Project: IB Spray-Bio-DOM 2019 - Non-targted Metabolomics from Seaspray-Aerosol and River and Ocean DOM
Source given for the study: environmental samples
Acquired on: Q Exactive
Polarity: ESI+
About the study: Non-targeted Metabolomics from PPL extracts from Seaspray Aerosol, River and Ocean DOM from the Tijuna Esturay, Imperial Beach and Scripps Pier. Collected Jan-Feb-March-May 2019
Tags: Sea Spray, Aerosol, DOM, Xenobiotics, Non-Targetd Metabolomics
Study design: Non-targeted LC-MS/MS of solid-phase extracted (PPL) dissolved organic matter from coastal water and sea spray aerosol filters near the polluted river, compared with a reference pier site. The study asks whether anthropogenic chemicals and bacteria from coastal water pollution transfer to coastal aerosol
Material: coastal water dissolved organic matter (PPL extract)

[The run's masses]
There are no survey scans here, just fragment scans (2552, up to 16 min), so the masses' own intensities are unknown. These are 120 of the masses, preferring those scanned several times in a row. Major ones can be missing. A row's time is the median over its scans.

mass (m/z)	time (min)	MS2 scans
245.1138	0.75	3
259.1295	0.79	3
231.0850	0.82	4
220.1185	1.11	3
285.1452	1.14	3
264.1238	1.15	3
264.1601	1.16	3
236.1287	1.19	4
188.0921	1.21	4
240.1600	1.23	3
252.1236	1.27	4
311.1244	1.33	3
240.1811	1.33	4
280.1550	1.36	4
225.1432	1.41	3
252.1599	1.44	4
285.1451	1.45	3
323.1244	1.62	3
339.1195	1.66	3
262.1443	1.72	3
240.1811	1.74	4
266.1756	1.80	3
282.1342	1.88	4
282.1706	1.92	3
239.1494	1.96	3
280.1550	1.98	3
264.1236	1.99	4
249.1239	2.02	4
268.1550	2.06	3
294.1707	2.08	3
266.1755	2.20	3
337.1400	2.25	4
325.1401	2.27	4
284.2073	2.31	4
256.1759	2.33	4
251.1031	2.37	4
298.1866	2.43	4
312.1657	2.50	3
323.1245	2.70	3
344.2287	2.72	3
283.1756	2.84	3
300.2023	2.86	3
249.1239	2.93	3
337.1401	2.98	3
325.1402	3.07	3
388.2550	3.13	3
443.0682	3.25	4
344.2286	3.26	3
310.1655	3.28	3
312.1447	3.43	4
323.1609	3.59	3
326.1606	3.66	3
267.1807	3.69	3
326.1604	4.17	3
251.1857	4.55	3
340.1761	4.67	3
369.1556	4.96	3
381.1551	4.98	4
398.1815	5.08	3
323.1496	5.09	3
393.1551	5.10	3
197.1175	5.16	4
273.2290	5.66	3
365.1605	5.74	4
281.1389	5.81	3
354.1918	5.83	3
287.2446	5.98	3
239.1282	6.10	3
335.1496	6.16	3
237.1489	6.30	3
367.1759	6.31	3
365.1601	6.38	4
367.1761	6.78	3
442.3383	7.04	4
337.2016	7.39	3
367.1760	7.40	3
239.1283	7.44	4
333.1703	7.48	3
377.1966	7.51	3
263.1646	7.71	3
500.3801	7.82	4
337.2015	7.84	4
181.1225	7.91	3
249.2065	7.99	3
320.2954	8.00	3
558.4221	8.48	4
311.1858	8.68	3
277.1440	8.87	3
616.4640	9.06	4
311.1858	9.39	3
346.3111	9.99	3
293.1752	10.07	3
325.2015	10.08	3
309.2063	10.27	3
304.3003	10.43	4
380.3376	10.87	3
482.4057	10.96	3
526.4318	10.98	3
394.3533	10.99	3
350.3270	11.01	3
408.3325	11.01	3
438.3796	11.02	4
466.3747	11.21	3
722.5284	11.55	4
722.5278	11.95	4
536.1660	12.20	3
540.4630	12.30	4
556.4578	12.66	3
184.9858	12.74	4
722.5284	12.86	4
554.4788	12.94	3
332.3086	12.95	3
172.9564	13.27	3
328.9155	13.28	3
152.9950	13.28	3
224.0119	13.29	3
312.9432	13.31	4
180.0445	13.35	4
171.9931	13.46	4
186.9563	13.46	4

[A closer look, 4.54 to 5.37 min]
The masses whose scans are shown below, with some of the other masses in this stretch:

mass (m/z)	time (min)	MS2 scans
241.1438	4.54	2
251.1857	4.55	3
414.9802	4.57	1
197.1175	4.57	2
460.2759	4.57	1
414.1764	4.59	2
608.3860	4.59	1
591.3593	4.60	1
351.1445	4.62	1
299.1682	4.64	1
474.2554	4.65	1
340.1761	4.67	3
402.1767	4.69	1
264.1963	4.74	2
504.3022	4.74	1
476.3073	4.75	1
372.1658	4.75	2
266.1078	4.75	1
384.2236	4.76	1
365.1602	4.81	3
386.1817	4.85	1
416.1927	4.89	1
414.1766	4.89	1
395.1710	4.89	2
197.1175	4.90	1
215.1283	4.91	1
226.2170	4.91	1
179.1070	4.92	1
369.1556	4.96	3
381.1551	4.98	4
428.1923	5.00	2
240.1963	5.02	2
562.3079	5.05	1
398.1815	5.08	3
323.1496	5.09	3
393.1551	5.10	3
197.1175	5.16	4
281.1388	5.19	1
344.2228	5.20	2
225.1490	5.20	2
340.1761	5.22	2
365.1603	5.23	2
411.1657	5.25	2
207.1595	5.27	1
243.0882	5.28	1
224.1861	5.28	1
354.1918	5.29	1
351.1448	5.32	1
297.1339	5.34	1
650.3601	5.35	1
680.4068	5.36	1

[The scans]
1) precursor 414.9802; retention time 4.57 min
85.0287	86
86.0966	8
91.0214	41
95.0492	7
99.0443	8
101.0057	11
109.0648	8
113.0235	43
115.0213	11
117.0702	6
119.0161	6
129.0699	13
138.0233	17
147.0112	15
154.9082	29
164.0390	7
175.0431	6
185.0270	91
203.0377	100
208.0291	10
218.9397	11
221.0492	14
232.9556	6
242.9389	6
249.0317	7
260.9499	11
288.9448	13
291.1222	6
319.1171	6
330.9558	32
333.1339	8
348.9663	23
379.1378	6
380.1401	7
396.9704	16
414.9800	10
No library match. Formula: undetermined. Precursor loses H2O to 396.9704. Low-mass fragments fit 129.0699 C10H9+, 117.0702 C9H9+, 113.0235 C5H5O3+, 109.0648 C7H9O+, 99.0443 C5H7O2+, 95.0492 C6H7O+, 86.0966 C5H12N+, 85.0287 C4H5O2+.

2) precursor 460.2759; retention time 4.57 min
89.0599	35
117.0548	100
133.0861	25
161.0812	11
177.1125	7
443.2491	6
Likely COC(=O)COCCOCCOCCOCCOCCOCCOCCOCCO (C19H38O11, [M+NH4]+). Confidence 0.74.
Ranked candidates for C19H38O11 [M+NH4]+:
0.74 COC(=O)COCCOCCOCCOCCOCCOCCOCCOCCO
0.05 O=C(O)CCOCCOCCOCCOCCOCCOCCOCCOCCO
0.21 none of these
Peak formulas, by exact mass:
m/z 443.2491 C19H39O11+
m/z 177.1125 C8H17O4+ (piece *CCOCCOCCOCCO)
m/z 161.0812 C7H13O4+
m/z 133.0861 C6H13O3+ (piece *CCOCCOCCO)
m/z 117.0548 C5H9O3+
m/z 89.0599 C4H9O2+ (piece *CCOCCO)

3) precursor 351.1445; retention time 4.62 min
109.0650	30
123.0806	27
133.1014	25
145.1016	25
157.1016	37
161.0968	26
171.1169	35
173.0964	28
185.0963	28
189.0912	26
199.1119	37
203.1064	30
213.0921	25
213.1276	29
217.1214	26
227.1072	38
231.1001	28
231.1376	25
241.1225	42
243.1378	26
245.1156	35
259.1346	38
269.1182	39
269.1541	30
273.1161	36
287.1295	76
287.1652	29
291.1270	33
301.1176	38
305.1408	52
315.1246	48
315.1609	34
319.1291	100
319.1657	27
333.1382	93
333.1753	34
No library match. Formula: undetermined. Precursor loses CH2O2 + H2O to 287.1295, C6H10O5 to 189.0912. Low-mass fragments fit 171.1169 C13H15+, 157.1016 C12H13+, 145.1016 C11H13+, 133.1014 C10H13+, 123.0806 C8H11O+, 109.0650 C7H9O+.

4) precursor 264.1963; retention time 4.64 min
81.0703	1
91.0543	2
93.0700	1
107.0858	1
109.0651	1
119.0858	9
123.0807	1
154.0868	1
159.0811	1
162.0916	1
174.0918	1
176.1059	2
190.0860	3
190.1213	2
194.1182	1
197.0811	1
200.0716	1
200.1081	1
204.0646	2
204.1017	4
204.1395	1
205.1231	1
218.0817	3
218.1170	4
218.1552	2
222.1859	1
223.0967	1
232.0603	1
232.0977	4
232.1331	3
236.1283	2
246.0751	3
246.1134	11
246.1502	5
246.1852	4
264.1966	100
Ion formula C16H26NO2+; adduct and structure open.

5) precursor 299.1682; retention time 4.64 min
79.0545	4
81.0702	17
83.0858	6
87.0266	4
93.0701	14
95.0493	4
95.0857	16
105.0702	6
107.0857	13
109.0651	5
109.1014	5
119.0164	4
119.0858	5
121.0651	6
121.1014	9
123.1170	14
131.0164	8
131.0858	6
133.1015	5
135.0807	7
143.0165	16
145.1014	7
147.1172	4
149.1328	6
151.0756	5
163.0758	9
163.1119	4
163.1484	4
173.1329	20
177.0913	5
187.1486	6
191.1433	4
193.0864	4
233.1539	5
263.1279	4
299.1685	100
Best ion formula, uncertain: C16H27O3S+. Confidence 0.75.
Peak formulas, by exact mass:
m/z 299.1685 precursor
m/z 233.1539 C15H21O2+
m/z 193.0864 C11H13O3+
m/z 191.1433 C13H19O+
m/z 187.1486 C14H19+
m/z 177.0913 C11H13O2+
m/z 173.1329 C13H17+
m/z 163.1484 C12H19+
m/z 163.1119 C11H15O+
m/z 163.0758 C10H11O2+
m/z 151.0756 C9H11O2+
m/z 149.1328 C11H17+
m/z 147.1172 C11H15+
m/z 145.1014 C11H13+
m/z 143.0165 C6H7O2S+
m/z 135.0807 C9H11O+
m/z 133.1015 C10H13+
m/z 131.0858 C10H11+
m/z 131.0164 C5H7O2S+
m/z 123.1170 C9H15+
m/z 121.1014 C9H13+
m/z 121.0651 C8H9O+
m/z 119.0858 C9H11+
m/z 119.0164 C4H7O2S+
m/z 109.1014 C8H13+
m/z 109.0651 C7H9O+
m/z 107.0857 C8H11+
m/z 105.0702 C8H9+
m/z 95.0857 C7H11+
m/z 95.0493 C6H7O+
m/z 93.0701 C7H9+
m/z 87.0266 C4H7S+
m/z 83.0858 C6H11+
m/z 81.0702 C6H9+
m/z 79.0545 C6H7+

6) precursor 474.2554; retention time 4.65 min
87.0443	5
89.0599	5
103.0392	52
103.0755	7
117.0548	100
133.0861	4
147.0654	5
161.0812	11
Likely COC(=O)COCCOCCOCCOCCOCCOCCOCCOCC(=O)O (C19H36O12, [M+NH4]+). Confidence 0.72. Class: Carboxylic acids and derivatives.
Ranked candidates for C19H36O12 [M+NH4]+:
0.72 COC(=O)COCCOCCOCCOCCOCCOCCOCCOCC(=O)O
0.28 none of these
Peak formulas, by exact mass:
m/z 161.0812 C7H13O4+ (piece *CCOCCOCC(=O)OC)
m/z 147.0654 C6H11O4+
m/z 133.0861 C6H13O3+
m/z 117.0548 C5H9O3+ (piece *CCOCC(=O)OC)
m/z 103.0755 C5H11O2+
m/z 103.0392 C4H7O3+
m/z 89.0599 C4H9O2+
m/z 87.0443 C4H7O2+

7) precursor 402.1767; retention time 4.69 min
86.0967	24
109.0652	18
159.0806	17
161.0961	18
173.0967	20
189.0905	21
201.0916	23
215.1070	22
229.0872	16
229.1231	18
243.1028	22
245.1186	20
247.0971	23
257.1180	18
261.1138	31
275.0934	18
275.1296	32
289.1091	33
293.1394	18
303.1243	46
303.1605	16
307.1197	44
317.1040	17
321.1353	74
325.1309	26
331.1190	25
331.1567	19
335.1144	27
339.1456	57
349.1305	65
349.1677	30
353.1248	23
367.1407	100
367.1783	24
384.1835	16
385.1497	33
Ion formula C18H28NO9+; adduct and structure open.

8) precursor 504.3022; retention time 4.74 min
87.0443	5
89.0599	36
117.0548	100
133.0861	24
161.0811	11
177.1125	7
Likely COC(=O)COCCOCCOCCOCCOCCOCCOCCOCCOCCO (C21H42O12, [M+NH4]+). Confidence 0.79. Class: Carboxylic acids and derivatives.
Ranked candidates for C21H42O12 [M+NH4]+:
0.79 COC(=O)COCCOCCOCCOCCOCCOCCOCCOCCOCCO
0.21 none of these
Peak formulas, by exact mass:
m/z 177.1125 C8H17O4+ (piece *CCOCCOCCOCCO)
m/z 161.0811 C7H13O4+
m/z 133.0861 C6H13O3+ (piece *CCOCCOCCO)
m/z 117.0548 C5H9O3+
m/z 89.0599 C4H9O2+ (piece *CCOCCO)
m/z 87.0443 C4H7O2+

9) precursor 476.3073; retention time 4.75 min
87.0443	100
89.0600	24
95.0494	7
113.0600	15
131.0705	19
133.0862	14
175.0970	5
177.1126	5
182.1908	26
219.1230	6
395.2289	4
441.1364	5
Best ion formula, uncertain: C20H46NO11+. Confidence 0.85.
Peak formulas, by exact mass:
m/z 395.2289 C18H35O9+
m/z 219.1230 C10H19O5+
m/z 182.1908 C12H24N+
m/z 177.1126 C8H17O4+
m/z 175.0970 C8H15O4+
m/z 133.0862 C6H13O3+
m/z 131.0705 C6H11O3+
m/z 113.0600 C6H9O2+
m/z 95.0494 C6H7O+
m/z 89.0600 C4H9O2+
m/z 87.0443 C4H7O2+

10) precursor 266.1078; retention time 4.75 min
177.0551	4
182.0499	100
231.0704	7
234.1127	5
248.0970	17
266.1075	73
Likely CSc1nc(NCC=C(C)CO)c2[nH]cnc2n1 (C11H15N5OS, [M+H]+). Confidence 0.79.
Ranked candidates for C11H15N5OS [M+H]+:
0.79 CSc1nc(NCC=C(C)CO)c2[nH]cnc2n1
0.21 none of these
Peak formulas, by exact mass:
m/z 266.1075 precursor
m/z 248.0970 C11H14N5S+
m/z 231.0704 C11H11N4S+
m/z 182.0499 C6H8N5S+ (piece *Nc1nc(SC)nc2nc[nH]c12)

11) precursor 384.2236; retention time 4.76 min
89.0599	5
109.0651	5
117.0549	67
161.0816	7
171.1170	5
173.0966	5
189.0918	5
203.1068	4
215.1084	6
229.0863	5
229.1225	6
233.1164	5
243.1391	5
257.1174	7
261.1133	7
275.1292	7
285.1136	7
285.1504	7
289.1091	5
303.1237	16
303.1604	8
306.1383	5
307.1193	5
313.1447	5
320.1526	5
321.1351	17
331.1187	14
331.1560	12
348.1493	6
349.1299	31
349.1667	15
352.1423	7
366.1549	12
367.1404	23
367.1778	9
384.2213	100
Ion C16H34NO9+, likely [M+NH4]+ of C16H30O9; structure open.

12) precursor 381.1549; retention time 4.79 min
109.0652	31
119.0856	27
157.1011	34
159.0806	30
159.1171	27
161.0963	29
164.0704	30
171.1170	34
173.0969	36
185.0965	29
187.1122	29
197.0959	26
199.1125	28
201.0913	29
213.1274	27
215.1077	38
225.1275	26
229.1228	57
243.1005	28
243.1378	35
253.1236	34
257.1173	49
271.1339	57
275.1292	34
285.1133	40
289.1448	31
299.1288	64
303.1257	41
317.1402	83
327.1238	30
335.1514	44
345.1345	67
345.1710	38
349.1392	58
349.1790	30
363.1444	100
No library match. Formula: undetermined. Precursor loses H2O to 363.1444, 2 H2O to 345.1345, 3 H2O to 327.1238, C6H12O6 to 201.0913. Low-mass fragments fit 171.1170 C13H15+, 159.1171 C12H15+, 157.1011 C12H13+, 119.0856 C9H11+, 109.0652 C7H9O+.

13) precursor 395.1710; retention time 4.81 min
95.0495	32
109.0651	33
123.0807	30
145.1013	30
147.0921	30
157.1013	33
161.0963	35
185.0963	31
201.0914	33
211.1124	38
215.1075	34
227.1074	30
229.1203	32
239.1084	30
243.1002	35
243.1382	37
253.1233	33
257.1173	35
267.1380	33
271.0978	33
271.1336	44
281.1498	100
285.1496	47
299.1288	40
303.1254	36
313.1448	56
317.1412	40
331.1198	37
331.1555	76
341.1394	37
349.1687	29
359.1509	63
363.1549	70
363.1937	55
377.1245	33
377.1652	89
Ion formula C20H27O8+; adduct and structure open. Confidence 0.91.
Peak formulas, by exact mass:
m/z 341.1394 C20H21O5+
m/z 331.1555 C19H23O5+
m/z 313.1448 C19H21O4+
m/z 299.1288 C18H19O4+
m/z 285.1496 C18H21O3+
m/z 271.1336 C17H19O3+
m/z 267.1380 C18H19O2+
m/z 257.1173 C16H17O3+
m/z 253.1233 C17H17O2+
m/z 243.1382 C16H19O2+
m/z 227.1074 C15H15O2+
m/z 215.1075 C14H15O2+
m/z 211.1124 C15H15O+
m/z 201.0914 C13H13O2+
m/z 185.0963 C13H13O+
m/z 161.0963 C11H13O+
m/z 157.1013 C12H13+
m/z 145.1013 C11H13+
m/z 123.0807 C8H11O+
m/z 109.0651 C7H9O+
m/z 95.0495 C6H7O+

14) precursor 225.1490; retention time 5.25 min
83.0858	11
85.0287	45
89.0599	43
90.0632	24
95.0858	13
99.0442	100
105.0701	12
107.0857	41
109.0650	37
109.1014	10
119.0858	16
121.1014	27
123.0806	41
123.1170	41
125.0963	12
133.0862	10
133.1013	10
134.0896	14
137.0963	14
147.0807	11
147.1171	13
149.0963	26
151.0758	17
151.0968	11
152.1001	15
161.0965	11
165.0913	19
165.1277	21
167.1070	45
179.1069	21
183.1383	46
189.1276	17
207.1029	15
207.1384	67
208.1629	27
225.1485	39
Ion formula C13H21O3+; adduct and structure open. Confidence 1.00.
Peak formulas, by exact mass:
m/z 225.1485 precursor
m/z 207.1384 C13H19O2+
m/z 189.1276 C13H17O+
m/z 183.1383 C11H19O2+
m/z 179.1069 C11H15O2+
m/z 167.1070 C10H15O2+
m/z 165.1277 C11H17O+
m/z 165.0913 C10H13O2+
m/z 161.0965 C11H13O+
m/z 151.0758 C9H11O2+
m/z 149.0963 C10H13O+
m/z 147.1171 C11H15+
m/z 147.0807 C10H11O+
m/z 137.0963 C9H13O+
m/z 133.1013 C10H13+
m/z 125.0963 C8H13O+
m/z 123.1170 C9H15+
m/z 123.0806 C8H11O+
m/z 121.1014 C9H13+
m/z 119.0858 C9H11+
m/z 109.1014 C8H13+
m/z 109.0650 C7H9O+
m/z 107.0857 C8H11+
m/z 105.0701 C8H9+
m/z 99.0442 C5H7O2+
m/z 95.0858 C7H11+
m/z 85.0287 C4H5O2+
m/z 83.0858 C6H11+

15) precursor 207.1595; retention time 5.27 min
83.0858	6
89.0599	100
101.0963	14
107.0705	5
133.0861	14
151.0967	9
C10H22O4, seen as [M+H]+; assigned to Triethylene glycol monobutyl ether, CCCCOCCOCCOCCO. Confidence 0.97.
Ranked candidates for C10H22O4 [M+H]+:
0.97 Triethylene glycol monobutyl ether, CCCCOCCOCCOCCO
0.03 none of these
Peak formulas, by exact mass:
m/z 151.0967 C6H15O4+ (piece *OCCOCCOCCO)
m/z 133.0861 C6H13O3+ (piece *CCOCCOCCO)
m/z 107.0705 C4H11O3+ (piece *OCCOCCO)
m/z 101.0963 C6H13O+ (piece *CCOCCCC)
m/z 89.0599 C4H9O2+ (piece *CCOCCO)
m/z 83.0858 C6H11+

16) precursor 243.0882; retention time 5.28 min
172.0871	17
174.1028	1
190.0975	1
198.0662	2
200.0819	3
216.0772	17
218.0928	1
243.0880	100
C12H10N4O2, seen as [M+H]+. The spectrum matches lumichrome, [nH]1c(=O)[nH]c(=O)c2nc3cc(C)c(C)cc3nc12 (MSI level 2).
Peak formulas, by exact mass:
m/z 243.0880 precursor
m/z 216.0772 C11H10N3O2+
m/z 200.0819 C11H10N3O+
m/z 198.0662 C11H8N3O+
m/z 172.0871 C10H10N3+

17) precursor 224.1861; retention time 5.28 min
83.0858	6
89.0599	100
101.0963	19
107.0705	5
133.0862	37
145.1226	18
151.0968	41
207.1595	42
Appears at about the same time as scan 15, and the two masses fit one molecule, C10H22O4, as [M+H]+ there and [M+NH4]+ here. C10H22O4, seen as [M+NH4]+; assigned to Triethylene glycol monobutyl ether, CCCCOCCOCCOCCO. Confidence 0.96.
Ranked candidates for C10H22O4 [M+NH4]+:
0.96 Triethylene glycol monobutyl ether, CCCCOCCOCCOCCO
0.04 none of these
Peak formulas, by exact mass:
m/z 207.1595 C10H23O4+
m/z 151.0968 C6H15O4+ (piece *OCCOCCOCCO)
m/z 145.1226 C8H17O2+ (piece *CCOCCOCCCC)
m/z 107.0705 C4H11O3+ (piece *OCCOCCO)
m/z 101.0963 C6H13O+ (piece *CCOCCCC)
m/z 89.0599 C4H9O2+ (piece *CCOCCO)
m/z 83.0858 C6H11+

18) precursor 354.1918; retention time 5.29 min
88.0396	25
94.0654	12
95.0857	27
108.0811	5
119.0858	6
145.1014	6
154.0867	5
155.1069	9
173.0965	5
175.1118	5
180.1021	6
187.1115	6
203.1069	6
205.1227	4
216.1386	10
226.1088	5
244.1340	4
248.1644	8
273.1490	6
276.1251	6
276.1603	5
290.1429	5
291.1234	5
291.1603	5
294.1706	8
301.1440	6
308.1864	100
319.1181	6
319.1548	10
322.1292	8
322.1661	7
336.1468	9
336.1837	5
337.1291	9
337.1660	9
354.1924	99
Ion C18H28NO6+, likely [M+H]+ of C18H27NO6; structure open. Confidence 0.88. Class: Carboxylic acids and derivatives.
Peak formulas, by exact mass:
m/z 354.1924 precursor
m/z 337.1660 C18H25O6+
m/z 322.1661 C17H24NO5+
m/z 319.1548 C18H23O5+
m/z 308.1864 C17H26NO4+
m/z 301.1440 C18H21O4+
m/z 294.1706 C16H24NO4+
m/z 291.1603 C17H23O4+
m/z 291.1234 C16H19O5+
m/z 276.1603 C16H22NO3+
m/z 273.1490 C17H21O3+
m/z 248.1644 C15H22NO2+
m/z 244.1340 C15H18NO2+
m/z 226.1088 C11H16NO4+
m/z 216.1386 C14H18NO+
m/z 205.1227 C13H17O2+
m/z 203.1069 C13H15O2+
m/z 187.1115 C13H15O+
m/z 180.1021 C10H14NO2+
m/z 175.1118 C12H15O+
m/z 173.0965 C12H13O+
m/z 155.1069 C9H15O2+
m/z 154.0867 C8H12NO2+
m/z 145.1014 C11H13+
m/z 119.0858 C9H11+
m/z 108.0811 C7H10N+
m/z 95.0857 C7H11+
m/z 94.0654 C6H8N+
m/z 88.0396 C3H6NO2+

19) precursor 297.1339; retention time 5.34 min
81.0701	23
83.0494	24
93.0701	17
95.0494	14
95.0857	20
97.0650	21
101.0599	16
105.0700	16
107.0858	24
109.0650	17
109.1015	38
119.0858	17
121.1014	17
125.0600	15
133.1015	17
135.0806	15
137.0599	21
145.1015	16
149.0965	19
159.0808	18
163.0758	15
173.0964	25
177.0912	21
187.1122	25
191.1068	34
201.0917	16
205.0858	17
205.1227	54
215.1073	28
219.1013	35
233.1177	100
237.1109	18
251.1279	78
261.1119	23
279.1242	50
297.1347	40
Ion C15H21O6+, likely [M+H]+ of C15H20O6; structure open. Confidence 0.97.
Peak formulas, by exact mass:
m/z 297.1347 precursor
m/z 279.1242 C15H19O5+
m/z 261.1119 C15H17O4+
m/z 251.1279 C14H19O4+
m/z 233.1177 C14H17O3+
m/z 219.1013 C13H15O3+
m/z 215.1073 C14H15O2+
m/z 205.1227 C13H17O2+
m/z 205.0858 C12H13O3+
m/z 201.0917 C13H13O2+
m/z 191.1068 C12H15O2+
m/z 187.1122 C13H15O+
m/z 177.0912 C11H13O2+
m/z 173.0964 C12H13O+
m/z 163.0758 C10H11O2+
m/z 159.0808 C11H11O+
m/z 149.0965 C10H13O+
m/z 145.1015 C11H13+
m/z 137.0599 C8H9O2+
m/z 135.0806 C9H11O+
m/z 133.1015 C10H13+
m/z 125.0600 C7H9O2+
m/z 121.1014 C9H13+
m/z 119.0858 C9H11+
m/z 109.1015 C8H13+
m/z 109.0650 C7H9O+
m/z 107.0858 C8H11+
m/z 105.0700 C8H9+
m/z 101.0599 C5H9O2+
m/z 97.0650 C6H9O+
m/z 95.0857 C7H11+
m/z 95.0494 C6H7O+
m/z 93.0701 C7H9+
m/z 83.0494 C5H7O+
m/z 81.0701 C6H9+

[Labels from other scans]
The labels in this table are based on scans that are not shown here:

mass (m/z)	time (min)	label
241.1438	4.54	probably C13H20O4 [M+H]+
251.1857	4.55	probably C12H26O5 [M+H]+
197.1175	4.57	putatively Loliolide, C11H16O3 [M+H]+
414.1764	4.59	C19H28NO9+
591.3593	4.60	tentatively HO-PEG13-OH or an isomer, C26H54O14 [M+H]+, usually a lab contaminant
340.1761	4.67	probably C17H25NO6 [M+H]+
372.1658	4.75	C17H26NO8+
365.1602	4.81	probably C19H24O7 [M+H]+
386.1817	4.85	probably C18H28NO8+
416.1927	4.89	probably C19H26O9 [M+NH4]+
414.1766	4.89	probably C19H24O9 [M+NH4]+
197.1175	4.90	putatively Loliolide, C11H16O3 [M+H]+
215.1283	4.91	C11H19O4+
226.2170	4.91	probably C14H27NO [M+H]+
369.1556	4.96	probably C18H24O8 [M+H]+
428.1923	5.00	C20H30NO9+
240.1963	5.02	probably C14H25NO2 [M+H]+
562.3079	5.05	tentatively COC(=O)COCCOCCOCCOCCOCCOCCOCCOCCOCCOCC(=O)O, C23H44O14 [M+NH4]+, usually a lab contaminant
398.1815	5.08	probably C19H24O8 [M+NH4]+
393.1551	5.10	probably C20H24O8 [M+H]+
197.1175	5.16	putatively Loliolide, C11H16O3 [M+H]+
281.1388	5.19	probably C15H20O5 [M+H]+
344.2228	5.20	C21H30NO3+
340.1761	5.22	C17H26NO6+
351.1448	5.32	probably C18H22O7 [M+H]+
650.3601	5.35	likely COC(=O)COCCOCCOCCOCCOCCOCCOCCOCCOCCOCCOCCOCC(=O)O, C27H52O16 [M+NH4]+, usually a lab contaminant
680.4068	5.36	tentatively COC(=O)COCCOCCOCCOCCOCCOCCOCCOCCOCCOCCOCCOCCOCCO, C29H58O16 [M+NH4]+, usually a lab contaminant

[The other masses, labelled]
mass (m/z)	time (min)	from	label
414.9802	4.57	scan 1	not assigned
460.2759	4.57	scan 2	likely COC(=O)COCCOCCOCCOCCOCCOCCOCCOCCO, C19H38O11 [M+NH4]+, usually a lab contaminant
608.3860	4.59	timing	probably [M+NH4]+ of the molecule that gives 591.3593 (tentatively HO-PEG13-OH or an isomer), usually a lab contaminant
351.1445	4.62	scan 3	not assigned
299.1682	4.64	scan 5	tentatively C16H27O3S+
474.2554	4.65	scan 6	likely COC(=O)COCCOCCOCCOCCOCCOCCOCCOCC(=O)O, C19H36O12 [M+NH4]+, usually a lab contaminant
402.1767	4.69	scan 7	probably C18H28NO9+
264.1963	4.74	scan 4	probably C16H26NO2+
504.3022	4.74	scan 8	likely COC(=O)COCCOCCOCCOCCOCCOCCOCCOCCOCCO, C21H42O12 [M+NH4]+, usually a lab contaminant
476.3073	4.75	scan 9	tentatively C20H46NO11+, in a PEG-type series, so probably a contaminant
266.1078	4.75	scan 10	likely CSc1nc(NCC=C(C)CO)c2[nH]cnc2n1, C11H15N5OS [M+H]+
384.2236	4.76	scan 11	probably C16H30O9 [M+NH4]+
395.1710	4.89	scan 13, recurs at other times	C20H27O8+ (perhaps background, or a peak's tail)
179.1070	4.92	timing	probably [M+H-H2O]+ of the molecule that gives 197.1175 (putatively Loliolide)
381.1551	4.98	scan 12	not assigned
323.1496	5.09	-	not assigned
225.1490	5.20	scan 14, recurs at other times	C13H21O3+ (perhaps background, or a peak's tail)
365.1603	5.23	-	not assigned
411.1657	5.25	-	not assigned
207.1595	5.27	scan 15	Triethylene glycol monobutyl ether, C10H22O4 [M+H]+, usually a lab contaminant
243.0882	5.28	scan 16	putatively lumichrome, C12H10N4O2 [M+H]+
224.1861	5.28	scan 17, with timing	probably [M+NH4]+ of the molecule that gives 207.1595 (Triethylene glycol monobutyl ether), usually a lab contaminant
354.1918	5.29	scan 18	probably C18H27NO6 [M+H]+
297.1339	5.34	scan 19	probably C15H20O6 [M+H]+

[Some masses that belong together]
- At 4.60 min, 2 masses probably come from one molecule, tentatively HO-PEG13-OH or an isomer (C26H54O14), usually a lab contaminant: 591.3593 [M+H]+ and 608.3860 [M+NH4]+.
- At 4.90 min, 2 masses probably come from one molecule, putatively Loliolide (C11H16O3): 197.1175 [M+H]+ and 179.1070 [M+H-H2O]+.
- At 5.27 min, 2 masses probably come from one molecule, Triethylene glycol monobutyl ether (C10H22O4), usually a lab contaminant: 207.1595 [M+H]+ and 224.1861 [M+NH4]+.